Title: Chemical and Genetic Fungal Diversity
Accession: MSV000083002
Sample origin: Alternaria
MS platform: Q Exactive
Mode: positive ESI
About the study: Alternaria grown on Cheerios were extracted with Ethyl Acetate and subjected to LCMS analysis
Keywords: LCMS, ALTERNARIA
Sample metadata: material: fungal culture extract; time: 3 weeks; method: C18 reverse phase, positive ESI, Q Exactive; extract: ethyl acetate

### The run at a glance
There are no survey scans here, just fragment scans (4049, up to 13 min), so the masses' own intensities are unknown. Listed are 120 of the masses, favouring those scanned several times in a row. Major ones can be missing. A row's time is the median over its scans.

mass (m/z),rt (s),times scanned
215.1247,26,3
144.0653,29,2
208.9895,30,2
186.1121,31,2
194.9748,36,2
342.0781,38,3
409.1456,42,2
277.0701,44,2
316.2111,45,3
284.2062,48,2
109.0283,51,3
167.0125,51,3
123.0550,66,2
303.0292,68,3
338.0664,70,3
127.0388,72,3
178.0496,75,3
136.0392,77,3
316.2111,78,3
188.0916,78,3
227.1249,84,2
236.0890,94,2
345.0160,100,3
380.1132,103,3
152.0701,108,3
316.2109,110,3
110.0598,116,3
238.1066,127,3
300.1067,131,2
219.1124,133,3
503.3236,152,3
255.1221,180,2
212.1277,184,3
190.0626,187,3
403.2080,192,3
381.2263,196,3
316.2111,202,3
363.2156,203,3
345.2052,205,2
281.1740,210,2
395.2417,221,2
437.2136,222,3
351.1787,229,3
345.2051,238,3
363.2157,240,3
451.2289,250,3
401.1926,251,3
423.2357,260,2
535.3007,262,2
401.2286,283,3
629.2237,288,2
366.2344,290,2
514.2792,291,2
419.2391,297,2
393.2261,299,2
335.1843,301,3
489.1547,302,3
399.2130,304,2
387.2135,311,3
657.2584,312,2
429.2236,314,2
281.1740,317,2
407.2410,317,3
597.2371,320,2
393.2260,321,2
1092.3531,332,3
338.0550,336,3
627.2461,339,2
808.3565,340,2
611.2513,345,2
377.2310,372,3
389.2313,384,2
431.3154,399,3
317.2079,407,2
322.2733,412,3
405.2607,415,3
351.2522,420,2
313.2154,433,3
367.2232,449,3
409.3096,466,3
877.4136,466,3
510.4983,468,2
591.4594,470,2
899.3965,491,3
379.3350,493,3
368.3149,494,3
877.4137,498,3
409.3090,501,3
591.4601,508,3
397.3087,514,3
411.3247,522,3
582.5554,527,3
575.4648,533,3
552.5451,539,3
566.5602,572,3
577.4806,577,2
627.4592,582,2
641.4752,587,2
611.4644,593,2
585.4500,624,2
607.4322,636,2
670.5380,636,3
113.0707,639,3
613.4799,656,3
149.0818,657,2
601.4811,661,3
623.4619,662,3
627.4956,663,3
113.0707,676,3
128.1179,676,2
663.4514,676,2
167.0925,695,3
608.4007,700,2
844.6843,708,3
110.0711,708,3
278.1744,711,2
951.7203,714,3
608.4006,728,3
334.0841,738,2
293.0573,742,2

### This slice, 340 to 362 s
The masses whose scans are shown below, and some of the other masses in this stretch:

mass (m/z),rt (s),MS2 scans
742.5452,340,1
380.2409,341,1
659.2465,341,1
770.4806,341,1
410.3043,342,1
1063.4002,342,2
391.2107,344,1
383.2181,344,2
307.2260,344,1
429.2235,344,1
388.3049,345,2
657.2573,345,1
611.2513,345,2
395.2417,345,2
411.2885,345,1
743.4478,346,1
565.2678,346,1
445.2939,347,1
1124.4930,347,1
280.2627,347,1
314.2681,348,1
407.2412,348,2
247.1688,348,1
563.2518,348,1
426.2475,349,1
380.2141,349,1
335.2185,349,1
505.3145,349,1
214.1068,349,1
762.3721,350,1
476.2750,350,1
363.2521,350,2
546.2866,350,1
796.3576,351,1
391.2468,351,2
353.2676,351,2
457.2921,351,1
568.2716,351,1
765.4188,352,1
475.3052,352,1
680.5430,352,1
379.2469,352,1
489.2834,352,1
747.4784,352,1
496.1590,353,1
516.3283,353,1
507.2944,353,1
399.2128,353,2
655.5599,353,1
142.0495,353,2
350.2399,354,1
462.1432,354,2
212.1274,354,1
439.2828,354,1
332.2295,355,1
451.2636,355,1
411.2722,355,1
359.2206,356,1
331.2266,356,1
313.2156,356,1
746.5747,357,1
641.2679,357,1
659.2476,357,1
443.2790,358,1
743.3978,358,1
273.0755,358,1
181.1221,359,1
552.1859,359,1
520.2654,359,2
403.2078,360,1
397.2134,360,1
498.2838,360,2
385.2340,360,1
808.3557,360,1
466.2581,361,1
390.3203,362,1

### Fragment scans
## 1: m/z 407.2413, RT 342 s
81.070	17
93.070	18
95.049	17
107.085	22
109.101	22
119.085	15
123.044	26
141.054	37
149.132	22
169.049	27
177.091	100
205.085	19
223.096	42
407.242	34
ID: Likely formula C23H34O6 ([M+H]+, ion C23H35O6+). Estimated probability 0.95.
Annotated peaks:
  407.242 C23H35O6+ precursor
  223.096 C12H15O4+
  205.085 C12H13O3+
  177.091 C11H13O2+
  169.049 C8H9O4+
  149.132 C11H17+
  141.054 C7H9O3+
  123.044 C7H7O2+
  119.085 C9H11+
  109.101 C8H13+
  107.085 C8H11+
  95.049 C6H7O+
  93.070 C7H9+
  81.070 C6H9+

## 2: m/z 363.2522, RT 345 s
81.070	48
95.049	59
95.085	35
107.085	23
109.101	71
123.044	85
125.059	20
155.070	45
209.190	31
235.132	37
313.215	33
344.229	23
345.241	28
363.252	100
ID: The ion is C22H35O4+. Estimated probability 1.00. Class: Prenol lipids.
Annotated peaks:
  363.252 C22H35O4+ precursor
  345.241 C22H33O3+ loss of H2O
  313.215 C21H29O2+
  235.132 C14H19O3+
  209.190 C14H25O+
  155.070 C8H11O3+
  125.059 C7H9O2+
  123.044 C7H7O2+
  109.101 C8H13+
  107.085 C8H11+
  95.085 C7H11+
  95.049 C6H7O+
  81.070 C6H9+

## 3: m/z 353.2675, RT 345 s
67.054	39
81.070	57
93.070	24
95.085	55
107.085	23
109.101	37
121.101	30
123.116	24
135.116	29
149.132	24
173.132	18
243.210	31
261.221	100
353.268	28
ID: The ion is C21H37O4+. Estimated probability 1.00. Class: Fatty Acyls.
Annotated peaks:
  353.268 C21H37O4+ precursor
  261.221 C18H29O+ loss of C3H8O3
  243.210 C18H27+
  173.132 C13H17+
  149.132 C11H17+
  135.116 C10H15+
  123.116 C9H15+
  109.101 C8H13+
  107.085 C8H11+
  95.085 C7H11+
  93.070 C7H9+
  81.070 C6H9+
  67.054 C5H7+

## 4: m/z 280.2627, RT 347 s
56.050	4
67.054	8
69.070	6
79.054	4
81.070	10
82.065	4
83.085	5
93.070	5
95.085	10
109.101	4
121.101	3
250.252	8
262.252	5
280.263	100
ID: The ion is C18H34NO+. Estimated probability 0.99.
Annotated peaks:
  280.263 C18H34NO+ precursor
  262.252 C18H32N+ loss of H2O
  250.252 C17H32N+ loss of CH2O
  109.101 C8H13+
  95.085 C7H11+
  93.070 C7H9+
  83.085 C6H11+
  82.065 C5H8N+
  81.070 C6H9+
  79.054 C6H7+
  69.070 C5H9+
  67.054 C5H7+
  56.050 C3H6N+

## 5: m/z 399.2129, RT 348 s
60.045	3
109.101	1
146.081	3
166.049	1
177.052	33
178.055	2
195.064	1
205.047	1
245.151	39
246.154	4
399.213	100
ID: Likely formula C22H32O5 ([M+Na]+, ion C22H32NaO5+). Estimated probability 0.96.
Annotated peaks:
  399.213 C22H32NaO5+ precursor
  245.151 C14H22NaO2+
  177.052 C8H10NaO3+

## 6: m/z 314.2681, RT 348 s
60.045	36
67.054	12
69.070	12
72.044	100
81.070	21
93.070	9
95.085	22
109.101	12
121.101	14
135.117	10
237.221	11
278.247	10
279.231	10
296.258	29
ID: The ion is C18H36NO3+. Estimated probability 0.99.
Annotated peaks:
  296.258 C18H34NO2+ loss of H2O
  279.231 C18H31O2+ loss of H2O + NH3
  278.247 C18H32NO+ loss of 2 H2O
  237.221 C16H29O+ loss of C2H7NO2
  135.117 C10H15+
  109.101 C8H13+
  95.085 C7H11+
  93.070 C7H9+
  81.070 C6H9+
  72.044 C3H6NO+
  69.070 C5H9+
  67.054 C5H7+
  60.045 C2H6NO+

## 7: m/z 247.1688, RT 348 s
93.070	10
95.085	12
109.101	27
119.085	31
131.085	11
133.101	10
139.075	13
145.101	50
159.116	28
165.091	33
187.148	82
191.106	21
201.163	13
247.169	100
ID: The ion is C16H23O2+. Estimated probability 1.00.
Annotated peaks:
  247.169 C16H23O2+ precursor
  201.163 C15H21+ loss of CH2O2
  191.106 C12H15O2+ loss of C4H8
  187.148 C14H19+ loss of C2H4O2
  165.091 C10H13O2+ loss of C6H10
  159.116 C12H15+ loss of C4H8O2
  145.101 C11H13+
  139.075 C8H11O2+
  133.101 C10H13+
  131.085 C10H11+
  119.085 C9H11+
  109.101 C8H13+
  95.085 C7H11+
  93.070 C7H9+

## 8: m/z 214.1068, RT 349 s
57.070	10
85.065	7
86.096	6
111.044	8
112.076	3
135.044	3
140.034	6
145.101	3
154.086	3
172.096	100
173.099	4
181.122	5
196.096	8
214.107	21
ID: The ion is C10H16NO4+. Estimated probability 1.00.
Annotated peaks:
  214.107 C10H16NO4+ precursor
  196.096 C10H14NO3+ loss of H2O
  172.096 C8H14NO3+ loss of C2H2O
  140.034 C6H6NO3+ loss of C4H10O
  111.044 C6H7O2+
  86.096 C5H12N+
  85.065 C5H9O+
  57.070 C4H9+

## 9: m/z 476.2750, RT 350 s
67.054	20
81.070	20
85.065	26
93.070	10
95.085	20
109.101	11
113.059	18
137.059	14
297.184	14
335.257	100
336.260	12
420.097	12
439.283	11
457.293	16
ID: Level 3: LPE 18:3 | C23H42NO7P | [M+H]+.
Annotated peaks:
  335.257 C21H35O3+
  297.184 C20H25O2+
  137.059 C8H9O2+
  113.059 C6H9O2+
  109.101 C8H13+
  95.085 C7H11+
  93.070 C7H9+
  85.065 C5H9O+
  81.070 C6H9+
  67.054 C5H7+

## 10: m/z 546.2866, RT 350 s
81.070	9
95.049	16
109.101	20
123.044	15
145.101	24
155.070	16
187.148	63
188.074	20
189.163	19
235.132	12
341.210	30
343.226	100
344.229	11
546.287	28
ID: Ranked ion formulas (unconfirmed): C30H44NO6S+, score 0.89. If C30H44NO6S+: peaks explained: 343.226 C22H31O3+, 341.210 C22H29O3+, 235.132 C14H19O3+, 189.163 C14H21+, 188.074 C8H14NO2S+, 187.148 C14H19+, 155.070 C8H11O3+, 145.101 C11H13+, 123.044 C7H7O2+, 109.101 C8H13+, 95.049 C6H7O+, 81.070 C6H9+. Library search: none.

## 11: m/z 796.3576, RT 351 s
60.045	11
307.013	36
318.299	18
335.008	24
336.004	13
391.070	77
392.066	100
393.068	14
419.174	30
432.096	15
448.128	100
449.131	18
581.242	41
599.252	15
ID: Fragments with one fitting formula: 60.045 C2H6NO+. Formula: undetermined. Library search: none.

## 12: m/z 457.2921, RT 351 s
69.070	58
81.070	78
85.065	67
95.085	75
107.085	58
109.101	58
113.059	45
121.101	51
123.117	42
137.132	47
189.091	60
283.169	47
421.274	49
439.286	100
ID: Fragments with one fitting formula: 137.132 C10H17+, 123.117 C9H15+, 113.059 C6H9O2+, 109.101 C8H13+, 107.085 C8H11+, 95.085 C7H11+, 85.065 C5H9O+, 81.070 C6H9+, 69.070 C5H9+. Formula: undetermined. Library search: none.

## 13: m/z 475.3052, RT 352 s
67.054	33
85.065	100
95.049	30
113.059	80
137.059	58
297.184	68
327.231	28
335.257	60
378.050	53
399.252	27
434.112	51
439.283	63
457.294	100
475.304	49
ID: The ion is C28H43O6+. Estimated probability 0.99.
Annotated peaks:
  475.304 C28H43O6+ precursor
  457.294 C28H41O5+ loss of H2O
  439.283 C28H39O4+ loss of 2 H2O
  399.252 C25H35O4+ loss of C3H8O2
  335.257 C21H35O3+
  327.231 C22H31O2+
  297.184 C20H25O2+
  137.059 C8H9O2+
  113.059 C6H9O2+
  95.049 C6H7O+
  85.065 C5H9O+
  67.054 C5H7+

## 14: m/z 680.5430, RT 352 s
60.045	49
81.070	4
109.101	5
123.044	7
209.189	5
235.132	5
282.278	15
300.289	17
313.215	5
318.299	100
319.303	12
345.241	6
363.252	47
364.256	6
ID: Ranked ion formulas (unconfirmed): C40H74NO7+, score 0.52. Top candidate: [M+H]+ of C40H73NO7. If C40H74NO7+: peaks explained: 363.252 C22H35O4+, 345.241 C22H33O3+, 318.299 C18H40NO3+, 313.215 C21H29O2+, 300.289 C18H38NO2+, 282.278 C18H36NO+, 235.132 C14H19O3+, 209.189 C14H25O+, 123.044 C7H7O2+, 109.101 C8H13+, 81.070 C6H9+, 60.045 C2H6NO+. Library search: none.

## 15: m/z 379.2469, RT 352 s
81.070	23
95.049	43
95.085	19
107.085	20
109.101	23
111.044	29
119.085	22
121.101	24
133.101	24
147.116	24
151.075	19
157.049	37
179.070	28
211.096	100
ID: The ion is C22H35O5+. Estimated probability 1.00.
Annotated peaks:
  211.096 C11H15O4+
  179.070 C10H11O3+
  157.049 C7H9O4+
  151.075 C9H11O2+
  147.116 C11H15+
  133.101 C10H13+
  119.085 C9H11+
  111.044 C6H7O2+
  109.101 C8H13+
  107.085 C8H11+
  95.085 C7H11+
  95.049 C6H7O+
  81.070 C6H9+

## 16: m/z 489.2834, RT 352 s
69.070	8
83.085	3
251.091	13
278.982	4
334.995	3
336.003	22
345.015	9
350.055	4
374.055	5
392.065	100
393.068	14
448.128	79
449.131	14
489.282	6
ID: The ion is C28H41O7+. This scan alone may not settle the call. Much of the strong signal is not assigned to this ion.

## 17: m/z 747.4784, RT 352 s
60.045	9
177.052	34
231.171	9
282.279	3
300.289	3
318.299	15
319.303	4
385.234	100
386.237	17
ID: Best ion formula, uncertain: C44H68NaO8+. Estimated probability 0.84. Class: Prenol lipids.
Annotated peaks:
  385.234 C22H34NaO4+
  231.171 C14H24NaO+
  177.052 C8H10NaO3+

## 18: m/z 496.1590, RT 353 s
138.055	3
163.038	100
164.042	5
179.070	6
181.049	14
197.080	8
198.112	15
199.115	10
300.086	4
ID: Best ion formula, uncertain: C26H26NO9+. Another ion of the same compound would help confirm this. Estimated probability 0.73.
Annotated peaks:
  300.086 C16H14NO5+
  198.112 C10H16NO3+
  197.080 C10H13O4+
  181.049 C9H9O4+
  179.070 C10H11O3+
  163.038 C9H7O3+

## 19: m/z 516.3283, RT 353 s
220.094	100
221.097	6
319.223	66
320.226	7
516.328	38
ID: Likely formula C28H47NO6 ([M+Na]+, ion C28H47NNaO6+). Estimated probability 0.81.
Annotated peaks:
  516.328 C28H47NNaO6+ precursor
  319.223 C18H32NaO3+
  220.094 C10H15NNaO3+

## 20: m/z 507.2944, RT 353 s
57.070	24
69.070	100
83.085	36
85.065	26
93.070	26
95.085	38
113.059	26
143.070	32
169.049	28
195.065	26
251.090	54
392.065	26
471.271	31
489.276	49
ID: Likely formula C28H42O8 ([M+H]+, ion C28H43O8+). Estimated probability 0.73.
Annotated peaks:
  251.090 C13H15O5+
  195.065 C10H11O4+
  169.049 C8H9O4+
  143.070 C7H11O3+
  113.059 C6H9O2+
  95.085 C7H11+
  93.070 C7H9+
  85.065 C5H9O+
  83.085 C6H11+
  69.070 C5H9+
  57.070 C4H9+

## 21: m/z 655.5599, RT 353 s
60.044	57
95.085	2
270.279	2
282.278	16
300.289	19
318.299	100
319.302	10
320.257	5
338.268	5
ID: Best ion formula, uncertain: C38H75N2O6+. Estimated probability 0.73.
Annotated peaks:
  338.268 C20H36NO3+
  320.257 C20H34NO2+
  318.299 C18H40NO3+
  300.289 C18H38NO2+
  282.278 C18H36NO+
  60.044 C2H6NO+

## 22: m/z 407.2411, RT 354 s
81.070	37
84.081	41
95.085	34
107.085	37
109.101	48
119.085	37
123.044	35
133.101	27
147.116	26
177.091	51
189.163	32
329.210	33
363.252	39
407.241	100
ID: Precursor loses CO2 to 363.252. Fragments with one fitting formula: 147.116 C11H15+, 133.101 C10H13+, 123.044 C7H7O2+, 119.085 C9H11+, 109.101 C8H13+, 107.085 C8H11+, 95.085 C7H11+, 84.081 C5H10N+, 81.070 C6H9+. Commonly read as 84.081 (lysine or pipecolate immonium), though other structures fit. Formula: undetermined. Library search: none.

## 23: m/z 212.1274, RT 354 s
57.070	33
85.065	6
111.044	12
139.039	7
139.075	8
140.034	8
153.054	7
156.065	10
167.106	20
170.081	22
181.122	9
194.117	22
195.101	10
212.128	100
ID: The ion is C11H18NO3+. Estimated probability 1.00.
Annotated peaks:
  212.128 C11H18NO3+ precursor
  195.101 C11H15O3+ loss of NH3
  194.117 C11H16NO2+ loss of H2O
  170.081 C8H12NO3+ loss of C3H6
  167.106 C10H15O2+ loss of CH3NO
  156.065 C7H10NO3+ loss of C4H8
  153.054 C8H9O3+ loss of C3H9N
  140.034 C6H6NO3+ loss of C5H12
  139.075 C8H11O2+ loss of C3H7NO
  139.039 C7H7O3+ loss of C4H11N
  111.044 C6H7O2+
  85.065 C5H9O+
  57.070 C4H9+

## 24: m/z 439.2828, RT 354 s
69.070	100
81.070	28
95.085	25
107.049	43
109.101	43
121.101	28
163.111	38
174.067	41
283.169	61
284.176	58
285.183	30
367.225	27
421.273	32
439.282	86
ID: The ion is C28H39O4+. Estimated probability 0.99.
Annotated peaks:
  439.282 C28H39O4+ precursor
  421.273 C28H37O3+ loss of H2O
  367.225 C24H31O3+ loss of C4H8O
  285.183 C19H25O2+
  284.176 C19H24O2+•
  283.169 C19H23O2+
  174.067 C11H10O2+•
  163.111 C11H15O+
  109.101 C8H13+
  107.049 C7H7O+
  95.085 C7H11+
  81.070 C6H9+
  69.070 C5H9+

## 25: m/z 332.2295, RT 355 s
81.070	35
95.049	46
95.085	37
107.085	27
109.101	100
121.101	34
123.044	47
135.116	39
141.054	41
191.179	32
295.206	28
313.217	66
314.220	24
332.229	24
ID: The ion is C21H31O3+. What was isolated is the M+1 isotope of that ion. Estimated probability 0.91.

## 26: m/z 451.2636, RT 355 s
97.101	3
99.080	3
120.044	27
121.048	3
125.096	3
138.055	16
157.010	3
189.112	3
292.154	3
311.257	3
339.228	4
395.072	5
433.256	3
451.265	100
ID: Best ion formula, uncertain: C23H40NaO7+. This scan alone may not settle the call.

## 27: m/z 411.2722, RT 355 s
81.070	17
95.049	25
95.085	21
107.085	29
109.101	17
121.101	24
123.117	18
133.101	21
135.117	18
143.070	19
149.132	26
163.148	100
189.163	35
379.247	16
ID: Precursor loses CH4O to 379.247. Ranked ion formulas (unconfirmed): C23H39O6+, score 0.52. If C23H39O6+: fragments: 379.247 C22H35O5+, 189.163 C14H21+, 163.148 C12H19+, 149.132 C11H17+, 143.070 C7H11O3+, 135.117 C10H15+, 133.101 C10H13+, 123.117 C9H15+, 109.101 C8H13+, 107.085 C8H11+, 95.085 C7H11+, 95.049 C6H7O+, 81.070 C6H9+. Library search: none. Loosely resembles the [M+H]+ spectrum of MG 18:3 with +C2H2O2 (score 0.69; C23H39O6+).

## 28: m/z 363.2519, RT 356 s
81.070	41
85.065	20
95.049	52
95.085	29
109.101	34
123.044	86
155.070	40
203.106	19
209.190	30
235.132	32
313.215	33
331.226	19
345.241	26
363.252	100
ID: The ion is C22H35O4+. Estimated probability 1.00. Class: Prenol lipids.
Annotated peaks:
  363.252 C22H35O4+ precursor
  345.241 C22H33O3+ loss of H2O
  331.226 C21H31O3+ loss of CH4O
  313.215 C21H29O2+
  235.132 C14H19O3+
  209.190 C14H25O+
  203.106 C13H15O2+
  155.070 C8H11O3+
  123.044 C7H7O2+
  109.101 C8H13+
  95.085 C7H11+
  95.049 C6H7O+
  85.065 C5H9O+
  81.070 C6H9+

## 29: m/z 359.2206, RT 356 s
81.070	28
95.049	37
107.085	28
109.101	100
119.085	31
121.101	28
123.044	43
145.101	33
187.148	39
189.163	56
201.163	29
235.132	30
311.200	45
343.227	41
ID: The ion is C22H31O4+. Estimated probability 0.98. Class: Prenol lipids.
Annotated peaks:
  311.200 C21H27O2+ loss of CH4O2
  235.132 C14H19O3+
  201.163 C15H21+
  189.163 C14H21+
  187.148 C14H19+
  145.101 C11H13+
  123.044 C7H7O2+
  119.085 C9H11+
  109.101 C8H13+
  107.085 C8H11+
  95.049 C6H7O+
  81.070 C6H9+

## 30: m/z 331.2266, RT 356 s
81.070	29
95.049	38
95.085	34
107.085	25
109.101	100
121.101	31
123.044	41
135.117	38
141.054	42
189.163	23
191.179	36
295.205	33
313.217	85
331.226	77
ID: Likely formula C21H30O3 ([M+H]+, ion C21H31O3+). Estimated probability 0.89. Class: Prenol lipids.
Annotated peaks:
  331.226 C21H31O3+ precursor
  295.205 C21H27O+ loss of 2 H2O
  191.179 C14H23+
  189.163 C14H21+
  141.054 C7H9O3+
  135.117 C10H15+
  123.044 C7H7O2+
  109.101 C8H13+
  107.085 C8H11+
  95.085 C7H11+
  95.049 C6H7O+
  81.070 C6H9+

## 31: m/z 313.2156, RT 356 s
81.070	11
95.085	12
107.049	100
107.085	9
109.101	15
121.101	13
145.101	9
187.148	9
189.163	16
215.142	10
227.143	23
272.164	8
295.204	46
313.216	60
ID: The ion is C21H29O2+. Estimated probability 1.00.
Annotated peaks:
  313.216 C21H29O2+ precursor
  295.204 C21H27O+ loss of H2O
  227.143 C16H19O+ loss of C5H10O
  215.142 C15H19O+ loss of C6H10O
  189.163 C14H21+
  187.148 C14H19+
  145.101 C11H13+
  109.101 C8H13+
  107.085 C8H11+
  107.049 C7H7O+
  95.085 C7H11+
  81.070 C6H9+

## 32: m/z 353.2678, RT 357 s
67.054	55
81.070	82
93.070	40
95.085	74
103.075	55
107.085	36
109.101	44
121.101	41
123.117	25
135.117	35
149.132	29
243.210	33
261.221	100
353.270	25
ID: Lipid MG 18:3 (C21H36O4, [M+H]+); chains and positions are not fixed. Estimated probability 0.93.
Annotated peaks:
  353.270 C21H37O4+ precursor
  261.221 C18H29O+ loss of C3H8O3
  243.210 C18H27+
  149.132 C11H17+
  135.117 C10H15+
  123.117 C9H15+
  109.101 C8H13+
  107.085 C8H11+
  103.075 C5H11O2+
  95.085 C7H11+
  93.070 C7H9+
  81.070 C6H9+
  67.054 C5H7+

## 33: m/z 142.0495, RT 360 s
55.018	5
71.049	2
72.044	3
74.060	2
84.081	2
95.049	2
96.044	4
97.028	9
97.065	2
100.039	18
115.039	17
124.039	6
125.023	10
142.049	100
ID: The ion is C6H8NO3+. Estimated probability 0.99.
Annotated peaks:
  142.049 C6H8NO3+ precursor
  125.023 C6H5O3+ loss of NH3
  124.039 C6H6NO2+ loss of H2O
  115.039 C5H7O3+ loss of HCN
  100.039 C4H6NO2+ loss of C2H2O
  97.028 C5H5O2+ loss of CH3NO
  96.044 C5H6NO+ loss of CH2O2
  72.044 C3H6NO+ loss of C3H2O2
  71.049 C4H7O+ loss of C2HNO2
  55.018 C3H3O+ loss of C3H5NO2

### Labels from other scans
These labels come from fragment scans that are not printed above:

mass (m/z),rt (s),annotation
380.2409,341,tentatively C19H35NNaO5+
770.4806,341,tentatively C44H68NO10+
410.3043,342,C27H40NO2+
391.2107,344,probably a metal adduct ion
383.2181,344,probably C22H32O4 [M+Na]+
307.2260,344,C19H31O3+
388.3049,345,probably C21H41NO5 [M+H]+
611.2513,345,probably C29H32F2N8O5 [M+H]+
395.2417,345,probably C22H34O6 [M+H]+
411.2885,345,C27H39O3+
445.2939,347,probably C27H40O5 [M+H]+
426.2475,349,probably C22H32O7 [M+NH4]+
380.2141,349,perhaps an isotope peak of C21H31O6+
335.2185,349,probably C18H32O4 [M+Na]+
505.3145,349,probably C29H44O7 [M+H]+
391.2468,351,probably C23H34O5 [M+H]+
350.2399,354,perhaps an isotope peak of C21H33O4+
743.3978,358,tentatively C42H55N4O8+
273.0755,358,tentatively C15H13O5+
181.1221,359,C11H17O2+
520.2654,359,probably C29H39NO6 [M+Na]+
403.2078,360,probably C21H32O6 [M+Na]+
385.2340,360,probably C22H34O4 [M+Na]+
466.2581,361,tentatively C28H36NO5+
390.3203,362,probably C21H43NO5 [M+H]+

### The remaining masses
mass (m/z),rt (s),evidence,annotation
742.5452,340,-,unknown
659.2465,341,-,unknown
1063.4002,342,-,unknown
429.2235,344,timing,probably [M+Na]+ of the molecule that gives 407.2412 (C23H34O6)
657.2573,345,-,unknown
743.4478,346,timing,probably [2M+Na]+ of the molecule that gives 383.2181 (C22H32O4)
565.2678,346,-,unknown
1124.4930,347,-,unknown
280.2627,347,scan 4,C18H34NO+
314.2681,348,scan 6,C18H36NO3+
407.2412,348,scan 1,probably C23H34O6 [M+H]+
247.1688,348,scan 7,C16H23O2+
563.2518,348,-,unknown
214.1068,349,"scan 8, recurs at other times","C10H16NO4+ (perhaps background, or a peak's tail)"
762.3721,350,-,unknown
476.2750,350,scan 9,"LPE 18:3, C23H42NO7P [M+H]+"
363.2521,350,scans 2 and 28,C22H35O4+
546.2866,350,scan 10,unknown
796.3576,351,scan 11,unknown
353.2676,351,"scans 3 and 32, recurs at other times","MG 18:3, C21H36O4 [M+H]+ (perhaps background, or a peak's tail)"
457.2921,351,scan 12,unknown
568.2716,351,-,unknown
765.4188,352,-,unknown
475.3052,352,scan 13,C28H43O6+
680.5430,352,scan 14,unknown
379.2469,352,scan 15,C22H35O5+
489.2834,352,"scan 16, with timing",probably [M+H-H2O]+ of the molecule that gives 507.2944 (C28H42O8)
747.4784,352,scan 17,tentatively C44H68NaO8+
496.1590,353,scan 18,tentatively C26H26NO9+
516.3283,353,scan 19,probably C28H47NO6 [M+Na]+
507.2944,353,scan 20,probably C28H42O8 [M+H]+
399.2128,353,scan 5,probably C22H32O5 [M+Na]+
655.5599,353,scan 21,tentatively C38H75N2O6+
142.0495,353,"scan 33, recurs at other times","C6H8NO3+ (perhaps background, or a peak's tail)"
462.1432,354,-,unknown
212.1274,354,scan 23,C11H18NO3+
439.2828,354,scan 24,C28H39O4+
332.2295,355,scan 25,perhaps an isotope peak of C21H31O3+
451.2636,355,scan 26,tentatively C23H40NaO7+
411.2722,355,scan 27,unknown
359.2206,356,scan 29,C22H31O4+
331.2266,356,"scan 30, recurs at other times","probably C21H30O3 [M+H]+ (perhaps background, or a peak's tail)"
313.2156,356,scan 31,C21H29O2+
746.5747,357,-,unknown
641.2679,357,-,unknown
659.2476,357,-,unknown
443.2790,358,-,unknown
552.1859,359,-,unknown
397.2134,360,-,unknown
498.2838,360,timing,probably [M+H]+ of the molecule that gives 520.2654 (C29H39NO6)
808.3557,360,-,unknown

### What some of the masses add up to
- At 344 s, 2 masses probably come from one molecule, C22H32O4: 383.2181 [M+Na]+ and 743.4478 [2M+Na]+.
- At 348 s, 2 masses probably come from one molecule, C23H34O6: 407.2412 [M+H]+ and 429.2235 [M+Na]+.
- At 353 s, 2 masses probably come from one molecule, C28H42O8: 507.2944 [M+H]+ and 489.2834 [M+H-H2O]+.
- At 359 s, 2 masses probably come from one molecule, C29H39NO6: 520.2654 [M+Na]+ and 498.2838 [M+H]+.